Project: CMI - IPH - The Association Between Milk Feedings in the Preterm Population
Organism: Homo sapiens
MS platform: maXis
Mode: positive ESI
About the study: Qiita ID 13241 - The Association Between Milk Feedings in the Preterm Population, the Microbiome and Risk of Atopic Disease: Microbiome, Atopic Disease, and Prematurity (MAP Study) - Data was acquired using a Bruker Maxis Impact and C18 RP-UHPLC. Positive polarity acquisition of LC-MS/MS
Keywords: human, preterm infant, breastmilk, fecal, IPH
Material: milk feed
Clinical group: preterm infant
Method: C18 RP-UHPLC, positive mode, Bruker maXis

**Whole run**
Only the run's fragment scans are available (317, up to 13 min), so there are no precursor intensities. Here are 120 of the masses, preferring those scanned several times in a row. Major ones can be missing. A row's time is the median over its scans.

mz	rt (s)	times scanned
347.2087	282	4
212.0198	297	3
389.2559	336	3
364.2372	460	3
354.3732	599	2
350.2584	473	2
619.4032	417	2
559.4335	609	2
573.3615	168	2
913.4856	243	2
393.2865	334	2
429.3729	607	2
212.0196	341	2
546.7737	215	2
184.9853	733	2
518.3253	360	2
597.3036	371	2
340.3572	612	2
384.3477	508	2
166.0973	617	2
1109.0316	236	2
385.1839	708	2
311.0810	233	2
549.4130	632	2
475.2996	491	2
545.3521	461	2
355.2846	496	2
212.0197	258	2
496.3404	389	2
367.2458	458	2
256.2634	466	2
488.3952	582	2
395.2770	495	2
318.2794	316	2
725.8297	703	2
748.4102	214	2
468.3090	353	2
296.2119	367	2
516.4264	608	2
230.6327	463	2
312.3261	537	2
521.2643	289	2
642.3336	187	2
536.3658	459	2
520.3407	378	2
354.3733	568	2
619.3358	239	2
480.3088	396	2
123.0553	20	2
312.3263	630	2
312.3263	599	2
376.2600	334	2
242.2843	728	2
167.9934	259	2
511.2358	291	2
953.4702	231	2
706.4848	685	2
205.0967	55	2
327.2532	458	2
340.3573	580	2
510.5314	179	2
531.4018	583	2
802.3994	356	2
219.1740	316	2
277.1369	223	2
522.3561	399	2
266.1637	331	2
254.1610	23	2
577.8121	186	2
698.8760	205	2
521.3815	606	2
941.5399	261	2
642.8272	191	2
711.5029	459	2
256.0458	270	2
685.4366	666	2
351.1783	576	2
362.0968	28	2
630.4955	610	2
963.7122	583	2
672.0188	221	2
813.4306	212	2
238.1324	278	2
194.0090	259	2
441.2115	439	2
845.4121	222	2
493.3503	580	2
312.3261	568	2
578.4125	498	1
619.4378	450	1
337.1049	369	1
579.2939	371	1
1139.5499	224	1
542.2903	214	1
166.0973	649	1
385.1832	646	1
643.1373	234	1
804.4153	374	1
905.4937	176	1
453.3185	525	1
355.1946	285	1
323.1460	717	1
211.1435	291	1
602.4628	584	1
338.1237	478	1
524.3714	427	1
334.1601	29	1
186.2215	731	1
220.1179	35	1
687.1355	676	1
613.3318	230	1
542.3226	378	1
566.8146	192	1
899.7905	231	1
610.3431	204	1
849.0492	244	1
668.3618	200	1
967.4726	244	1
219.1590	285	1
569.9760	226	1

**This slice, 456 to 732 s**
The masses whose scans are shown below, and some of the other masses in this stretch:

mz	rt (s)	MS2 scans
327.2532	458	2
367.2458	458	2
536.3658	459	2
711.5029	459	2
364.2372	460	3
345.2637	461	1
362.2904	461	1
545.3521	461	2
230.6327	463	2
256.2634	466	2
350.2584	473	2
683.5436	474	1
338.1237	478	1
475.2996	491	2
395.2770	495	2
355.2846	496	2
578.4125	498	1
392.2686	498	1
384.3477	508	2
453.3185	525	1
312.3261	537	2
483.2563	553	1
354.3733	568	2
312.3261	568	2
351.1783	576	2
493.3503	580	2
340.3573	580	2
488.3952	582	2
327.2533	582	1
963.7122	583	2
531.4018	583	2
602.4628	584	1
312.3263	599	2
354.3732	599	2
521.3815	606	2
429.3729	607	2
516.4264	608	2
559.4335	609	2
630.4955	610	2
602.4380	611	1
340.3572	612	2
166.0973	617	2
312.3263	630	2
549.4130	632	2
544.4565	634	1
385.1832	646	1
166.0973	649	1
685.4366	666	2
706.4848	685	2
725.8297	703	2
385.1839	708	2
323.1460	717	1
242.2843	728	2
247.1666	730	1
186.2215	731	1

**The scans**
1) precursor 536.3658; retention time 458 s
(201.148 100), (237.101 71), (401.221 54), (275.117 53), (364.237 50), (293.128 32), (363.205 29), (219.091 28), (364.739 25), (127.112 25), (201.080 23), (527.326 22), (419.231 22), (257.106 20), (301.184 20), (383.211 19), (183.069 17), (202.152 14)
By mass alone: 127.112 C8H15O+.

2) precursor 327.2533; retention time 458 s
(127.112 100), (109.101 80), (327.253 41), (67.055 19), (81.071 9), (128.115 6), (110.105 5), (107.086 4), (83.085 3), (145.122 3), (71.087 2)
Ion formula C19H35O4+; adduct and structure open. Confidence 1.00.
Peak assignments:
  327.253 = C19H35O4+ (precursor)
  127.112 = C8H15O+
  109.101 = C8H13+
  107.086 = C8H11+
  81.071 = C6H9+
  67.055 = C5H7+

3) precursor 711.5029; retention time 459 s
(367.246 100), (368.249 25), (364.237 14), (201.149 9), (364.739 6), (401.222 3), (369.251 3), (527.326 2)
Ion formula C38H72NaO10+; adduct and structure open. Confidence 0.98. Class: Glycerolipids.
Peak assignments:
  367.246 = C19H36NaO5+
  201.149 = C11H21O3+

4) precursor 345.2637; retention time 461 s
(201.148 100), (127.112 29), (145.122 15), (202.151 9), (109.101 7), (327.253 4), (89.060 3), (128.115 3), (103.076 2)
Tentative composition C19H37O5+.
Peak assignments:
  201.148 = C11H21O3+
  145.122 = C8H17O2+
  127.112 = C8H15O+
  109.101 = C8H13+

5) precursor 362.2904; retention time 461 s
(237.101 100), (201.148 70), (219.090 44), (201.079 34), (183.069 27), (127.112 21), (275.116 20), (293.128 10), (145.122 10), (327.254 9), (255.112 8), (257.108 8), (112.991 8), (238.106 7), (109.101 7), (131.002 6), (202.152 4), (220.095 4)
Tentative composition C19H40NO5+. Some main peaks are unassigned, so the spectrum may be mixed.

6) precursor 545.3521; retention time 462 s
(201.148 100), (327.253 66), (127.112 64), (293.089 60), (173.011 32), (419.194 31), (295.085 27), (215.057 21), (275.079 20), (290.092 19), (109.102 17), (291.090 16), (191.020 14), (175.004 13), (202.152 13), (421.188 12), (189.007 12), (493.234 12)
By mass alone: 127.112 C8H15O+.

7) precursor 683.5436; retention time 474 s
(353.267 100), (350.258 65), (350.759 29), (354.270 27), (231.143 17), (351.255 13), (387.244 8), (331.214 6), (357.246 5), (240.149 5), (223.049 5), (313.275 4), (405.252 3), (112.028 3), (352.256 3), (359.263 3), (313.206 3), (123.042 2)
Ion formula C38H76NaO8+; adduct and structure open. Confidence 0.99.
Peak assignments:
  353.267 = C19H38NaO4+
  313.275 = C19H37O3+

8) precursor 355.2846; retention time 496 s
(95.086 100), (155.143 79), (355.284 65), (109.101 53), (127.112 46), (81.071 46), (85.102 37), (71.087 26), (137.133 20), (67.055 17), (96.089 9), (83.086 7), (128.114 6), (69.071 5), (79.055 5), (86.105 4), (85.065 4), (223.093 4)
Ion C21H39O4+, likely [M+H-H2O]+ of C21H40O5; structure open. Confidence 0.73. Class: Glycerolipids.
Peak assignments:
  355.284 = C21H39O4+ (precursor)
  155.143 = C10H19O+
  137.133 = C10H17+
  127.112 = C8H15O+
  109.101 = C8H13+
  95.086 = C7H11+
  85.102 = C6H13+
  83.086 = C6H11+
  81.071 = C6H9+
  79.055 = C6H7+

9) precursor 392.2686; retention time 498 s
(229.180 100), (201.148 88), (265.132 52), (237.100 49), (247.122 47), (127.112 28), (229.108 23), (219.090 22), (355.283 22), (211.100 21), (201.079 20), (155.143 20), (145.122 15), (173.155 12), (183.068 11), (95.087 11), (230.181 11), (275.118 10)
By mass alone: 145.122 C8H17O2+, 127.112 C8H15O+.

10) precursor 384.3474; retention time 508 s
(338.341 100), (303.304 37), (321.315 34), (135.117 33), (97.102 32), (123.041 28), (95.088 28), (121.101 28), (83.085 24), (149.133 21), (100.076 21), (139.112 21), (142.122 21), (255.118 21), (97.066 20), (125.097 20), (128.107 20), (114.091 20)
Ion C23H46NO3+, likely [M+H]+ of C23H45NO3; structure open. Confidence 0.89.
Candidates for C23H45NO3 [M+H]+, with the chance of each:
  23-amino-23-oxotricosanoic acid, NC(=O)CCCCCCCCCCCCCCCCCCCCCC(=O)O 14%
  something else 86%
Peak assignments:
  338.341 = C22H44NO+
  321.315 = C22H41O+
  303.304 = C22H39+
  149.133 = C11H17+
  142.122 = C8H16NO+
  139.112 = C9H15O+
  135.117 = C10H15+
  128.107 = C7H14NO+
  125.097 = C8H13O+
  121.101 = C9H13+
  114.091 = C6H12NO+
  100.076 = C5H10NO+
  97.102 = C7H13+
  97.066 = C6H9O+
  83.085 = C6H11+

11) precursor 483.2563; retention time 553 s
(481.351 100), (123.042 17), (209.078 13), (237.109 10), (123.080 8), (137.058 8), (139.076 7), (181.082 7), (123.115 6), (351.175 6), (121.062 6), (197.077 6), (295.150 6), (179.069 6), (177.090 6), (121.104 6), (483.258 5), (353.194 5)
By mass alone: 139.076 C8H11O2+, 123.080 C8H11O+.

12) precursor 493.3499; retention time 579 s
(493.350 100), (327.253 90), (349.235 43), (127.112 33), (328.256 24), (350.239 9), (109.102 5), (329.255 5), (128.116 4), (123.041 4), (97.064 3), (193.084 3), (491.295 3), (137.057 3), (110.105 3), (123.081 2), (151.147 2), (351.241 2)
Tentative composition C27H50NaO6+.
Peak assignments:
  493.350 = C27H50NaO6+ (precursor)
  349.235 = C19H34NaO4+
  327.253 = C19H35O4+
  127.112 = C8H15O+
  123.041 = C5H8NaO2+
  109.102 = C8H13+

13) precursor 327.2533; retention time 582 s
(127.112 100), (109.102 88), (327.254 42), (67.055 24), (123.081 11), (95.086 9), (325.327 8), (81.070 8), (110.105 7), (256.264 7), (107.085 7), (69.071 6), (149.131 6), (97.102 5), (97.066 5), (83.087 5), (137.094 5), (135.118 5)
Ion formula C19H35O4+; adduct and structure open. Possibly formed in the source. Confidence 1.00.
Peak assignments:
  327.254 = C19H35O4+ (precursor)
  135.118 = C10H15+
  127.112 = C8H15O+
  123.081 = C8H11O+
  109.102 = C8H13+
  107.085 = C8H11+
  97.102 = C7H13+
  95.086 = C7H11+
  81.070 = C6H9+
  69.071 = C5H9+

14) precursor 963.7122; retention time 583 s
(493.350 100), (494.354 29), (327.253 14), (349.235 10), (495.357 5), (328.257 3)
Ion formula C54H100NaO12+; adduct and structure open. Confidence 0.99. Class: Glycerolipids.
Peak assignments:
  493.350 = C27H50NaO6+
  349.235 = C19H34NaO4+
  327.253 = C19H35O4+

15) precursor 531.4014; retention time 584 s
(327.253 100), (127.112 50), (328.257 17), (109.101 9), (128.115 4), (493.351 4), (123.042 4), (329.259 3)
By mass alone: 127.112 C8H15O+, 109.101 C8H13+.

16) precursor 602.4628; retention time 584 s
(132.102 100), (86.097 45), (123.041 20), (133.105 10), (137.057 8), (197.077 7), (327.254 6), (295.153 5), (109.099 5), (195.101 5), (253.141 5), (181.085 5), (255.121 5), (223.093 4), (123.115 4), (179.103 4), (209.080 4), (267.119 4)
By mass alone: 132.102 C6H14NO2+, 86.097 C5H12N+.

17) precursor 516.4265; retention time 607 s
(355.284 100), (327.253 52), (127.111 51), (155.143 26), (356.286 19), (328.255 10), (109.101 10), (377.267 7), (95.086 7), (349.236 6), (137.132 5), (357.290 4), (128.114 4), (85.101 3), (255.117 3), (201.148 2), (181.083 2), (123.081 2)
Ion C29H58NO6+, likely [M+NH4]+ of C29H54O6; structure open. Confidence 0.99. Class: Glycerolipids.
Peak assignments:
  355.284 = C21H39O4+
  327.253 = C19H35O4+
  155.143 = C10H19O+
  137.132 = C10H17+
  127.111 = C8H15O+
  109.101 = C8H13+
  95.086 = C7H11+

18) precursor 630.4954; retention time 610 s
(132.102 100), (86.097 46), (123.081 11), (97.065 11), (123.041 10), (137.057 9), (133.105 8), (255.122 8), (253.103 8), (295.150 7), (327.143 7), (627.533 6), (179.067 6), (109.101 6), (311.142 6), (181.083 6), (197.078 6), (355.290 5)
By mass alone: 132.102 C6H14NO2+, 123.081 C8H11O+, 109.101 C8H13+, 97.065 C6H9O+.

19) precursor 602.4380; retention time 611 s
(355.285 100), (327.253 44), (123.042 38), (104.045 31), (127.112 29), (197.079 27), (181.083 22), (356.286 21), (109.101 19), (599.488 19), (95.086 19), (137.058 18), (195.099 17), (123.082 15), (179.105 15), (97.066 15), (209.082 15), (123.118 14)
By mass alone: 127.112 C8H15O+, 95.086 C7H11+.

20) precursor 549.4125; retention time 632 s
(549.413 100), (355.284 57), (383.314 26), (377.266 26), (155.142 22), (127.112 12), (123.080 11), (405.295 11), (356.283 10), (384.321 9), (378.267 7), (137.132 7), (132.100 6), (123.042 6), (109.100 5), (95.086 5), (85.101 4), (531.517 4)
Ion C31H58NaO6+, likely [M+Na]+ of C31H58O6; structure open. Confidence 0.95.
Peak assignments:
  383.314 = C21H44NaO4+
  377.266 = C21H38NaO4+
  355.284 = C21H39O4+
  155.142 = C10H19O+
  137.132 = C10H17+
  127.112 = C8H15O+
  123.080 = C8H11O+
  123.042 = C5H8NaO2+
  109.100 = C8H13+
  95.086 = C7H11+
  85.101 = C6H13+

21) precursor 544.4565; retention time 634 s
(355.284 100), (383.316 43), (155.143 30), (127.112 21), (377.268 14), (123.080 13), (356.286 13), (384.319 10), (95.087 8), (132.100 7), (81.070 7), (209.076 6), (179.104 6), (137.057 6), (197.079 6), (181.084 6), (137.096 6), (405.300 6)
Appears at about the same time as scan 20, and together they fit one molecule, C31H58O6, as [M+Na]+ there and [M+NH4]+ here. That would make the ion C31H62NO6+.
Peak assignments:
  383.316 = C23H43O4+
  355.284 = C21H39O4+
  155.143 = C10H19O+
  137.096 = C9H13O+
  127.112 = C8H15O+
  123.080 = C8H11O+
  95.087 = C7H11+
  81.070 = C6H9+

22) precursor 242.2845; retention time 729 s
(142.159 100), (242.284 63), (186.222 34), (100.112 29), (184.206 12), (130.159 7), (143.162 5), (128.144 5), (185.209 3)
Tetrabutylammonium, CCCC[N+](CCCC)(CCCC)CCCC; C16H36N, [M]+. No standard was run. Confidence 0.97. Class: Organonitrogen compounds.
Candidates for C16H36N [M]+, with the chance of each:
  Tetrabutylammonium, CCCC[N+](CCCC)(CCCC)CCCC 97%
  something else 3%
Peak assignments:
  242.284 = C16H36N+ (precursor)
  186.222 = C12H28N+
  184.206 = C12H26N+
  142.159 = C9H20N+
  130.159 = C8H20N+
  128.144 = C8H18N+
  100.112 = C6H14N+

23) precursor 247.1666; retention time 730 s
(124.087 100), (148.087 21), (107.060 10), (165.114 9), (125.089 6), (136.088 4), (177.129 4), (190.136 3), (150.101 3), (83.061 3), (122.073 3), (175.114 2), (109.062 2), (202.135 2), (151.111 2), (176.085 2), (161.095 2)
Tentative composition C12H19N6+. Confidence 0.74.
Peak assignments:
  165.114 = C8H13N4+
  148.087 = C8H10N3+
  136.088 = C7H10N3+
  124.087 = C6H10N3+
  107.060 = C6H7N2+

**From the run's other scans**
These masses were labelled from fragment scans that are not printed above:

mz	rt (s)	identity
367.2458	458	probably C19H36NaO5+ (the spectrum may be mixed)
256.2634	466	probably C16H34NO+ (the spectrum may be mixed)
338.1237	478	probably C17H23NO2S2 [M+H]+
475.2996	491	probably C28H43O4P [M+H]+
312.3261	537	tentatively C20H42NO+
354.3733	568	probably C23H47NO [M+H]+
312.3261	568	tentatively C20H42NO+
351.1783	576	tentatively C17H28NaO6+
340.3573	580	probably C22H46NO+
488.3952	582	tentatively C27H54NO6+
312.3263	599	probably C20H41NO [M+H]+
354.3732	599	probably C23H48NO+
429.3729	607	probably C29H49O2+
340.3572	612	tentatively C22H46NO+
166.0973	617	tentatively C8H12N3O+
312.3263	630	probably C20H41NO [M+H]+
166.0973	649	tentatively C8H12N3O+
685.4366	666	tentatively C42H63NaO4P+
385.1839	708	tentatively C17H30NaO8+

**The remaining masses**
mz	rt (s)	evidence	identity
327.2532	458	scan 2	C19H35O4+
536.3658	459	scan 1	unassigned
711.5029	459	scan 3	C38H72NaO10+
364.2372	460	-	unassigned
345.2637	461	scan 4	tentatively C19H37O5+
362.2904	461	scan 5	tentatively C19H40NO5+ (the spectrum may be mixed)
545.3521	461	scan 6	unassigned
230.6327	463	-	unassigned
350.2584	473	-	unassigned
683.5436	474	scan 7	C38H76NaO8+
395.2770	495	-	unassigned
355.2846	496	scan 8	probably C21H40O5 [M+H-H2O]+
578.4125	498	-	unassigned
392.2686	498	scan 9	unassigned
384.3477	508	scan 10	probably C23H45NO3 [M+H]+
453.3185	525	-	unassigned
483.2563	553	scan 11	unassigned
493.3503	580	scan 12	tentatively C27H50NaO6+
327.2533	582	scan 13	C19H35O4+
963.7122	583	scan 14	C54H100NaO12+
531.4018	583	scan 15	unassigned
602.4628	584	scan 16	unassigned
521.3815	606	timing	probably [M+Na]+ of the molecule that gives 516.4264 (C29H54O6)
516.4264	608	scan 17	probably C29H54O6 [M+NH4]+
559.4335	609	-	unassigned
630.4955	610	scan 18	unassigned
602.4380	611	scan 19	unassigned
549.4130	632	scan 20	probably C31H58O6 [M+Na]+
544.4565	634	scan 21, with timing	probably [M+NH4]+ of the molecule that gives 549.4130 (C31H58O6)
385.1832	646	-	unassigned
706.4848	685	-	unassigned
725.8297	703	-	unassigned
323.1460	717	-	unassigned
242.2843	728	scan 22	Tetrabutylammonium, C16H36N [M]+, usually a lab contaminant
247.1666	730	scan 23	tentatively C12H19N6+
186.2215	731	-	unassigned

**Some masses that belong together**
- At 608 s, 2 masses probably come from one molecule, C29H54O6: 516.4264 [M+NH4]+ and 521.3815 [M+Na]+.
- At 632 s, 2 masses probably come from one molecule, C31H58O6: 549.4130 [M+Na]+ and 544.4565 [M+NH4]+.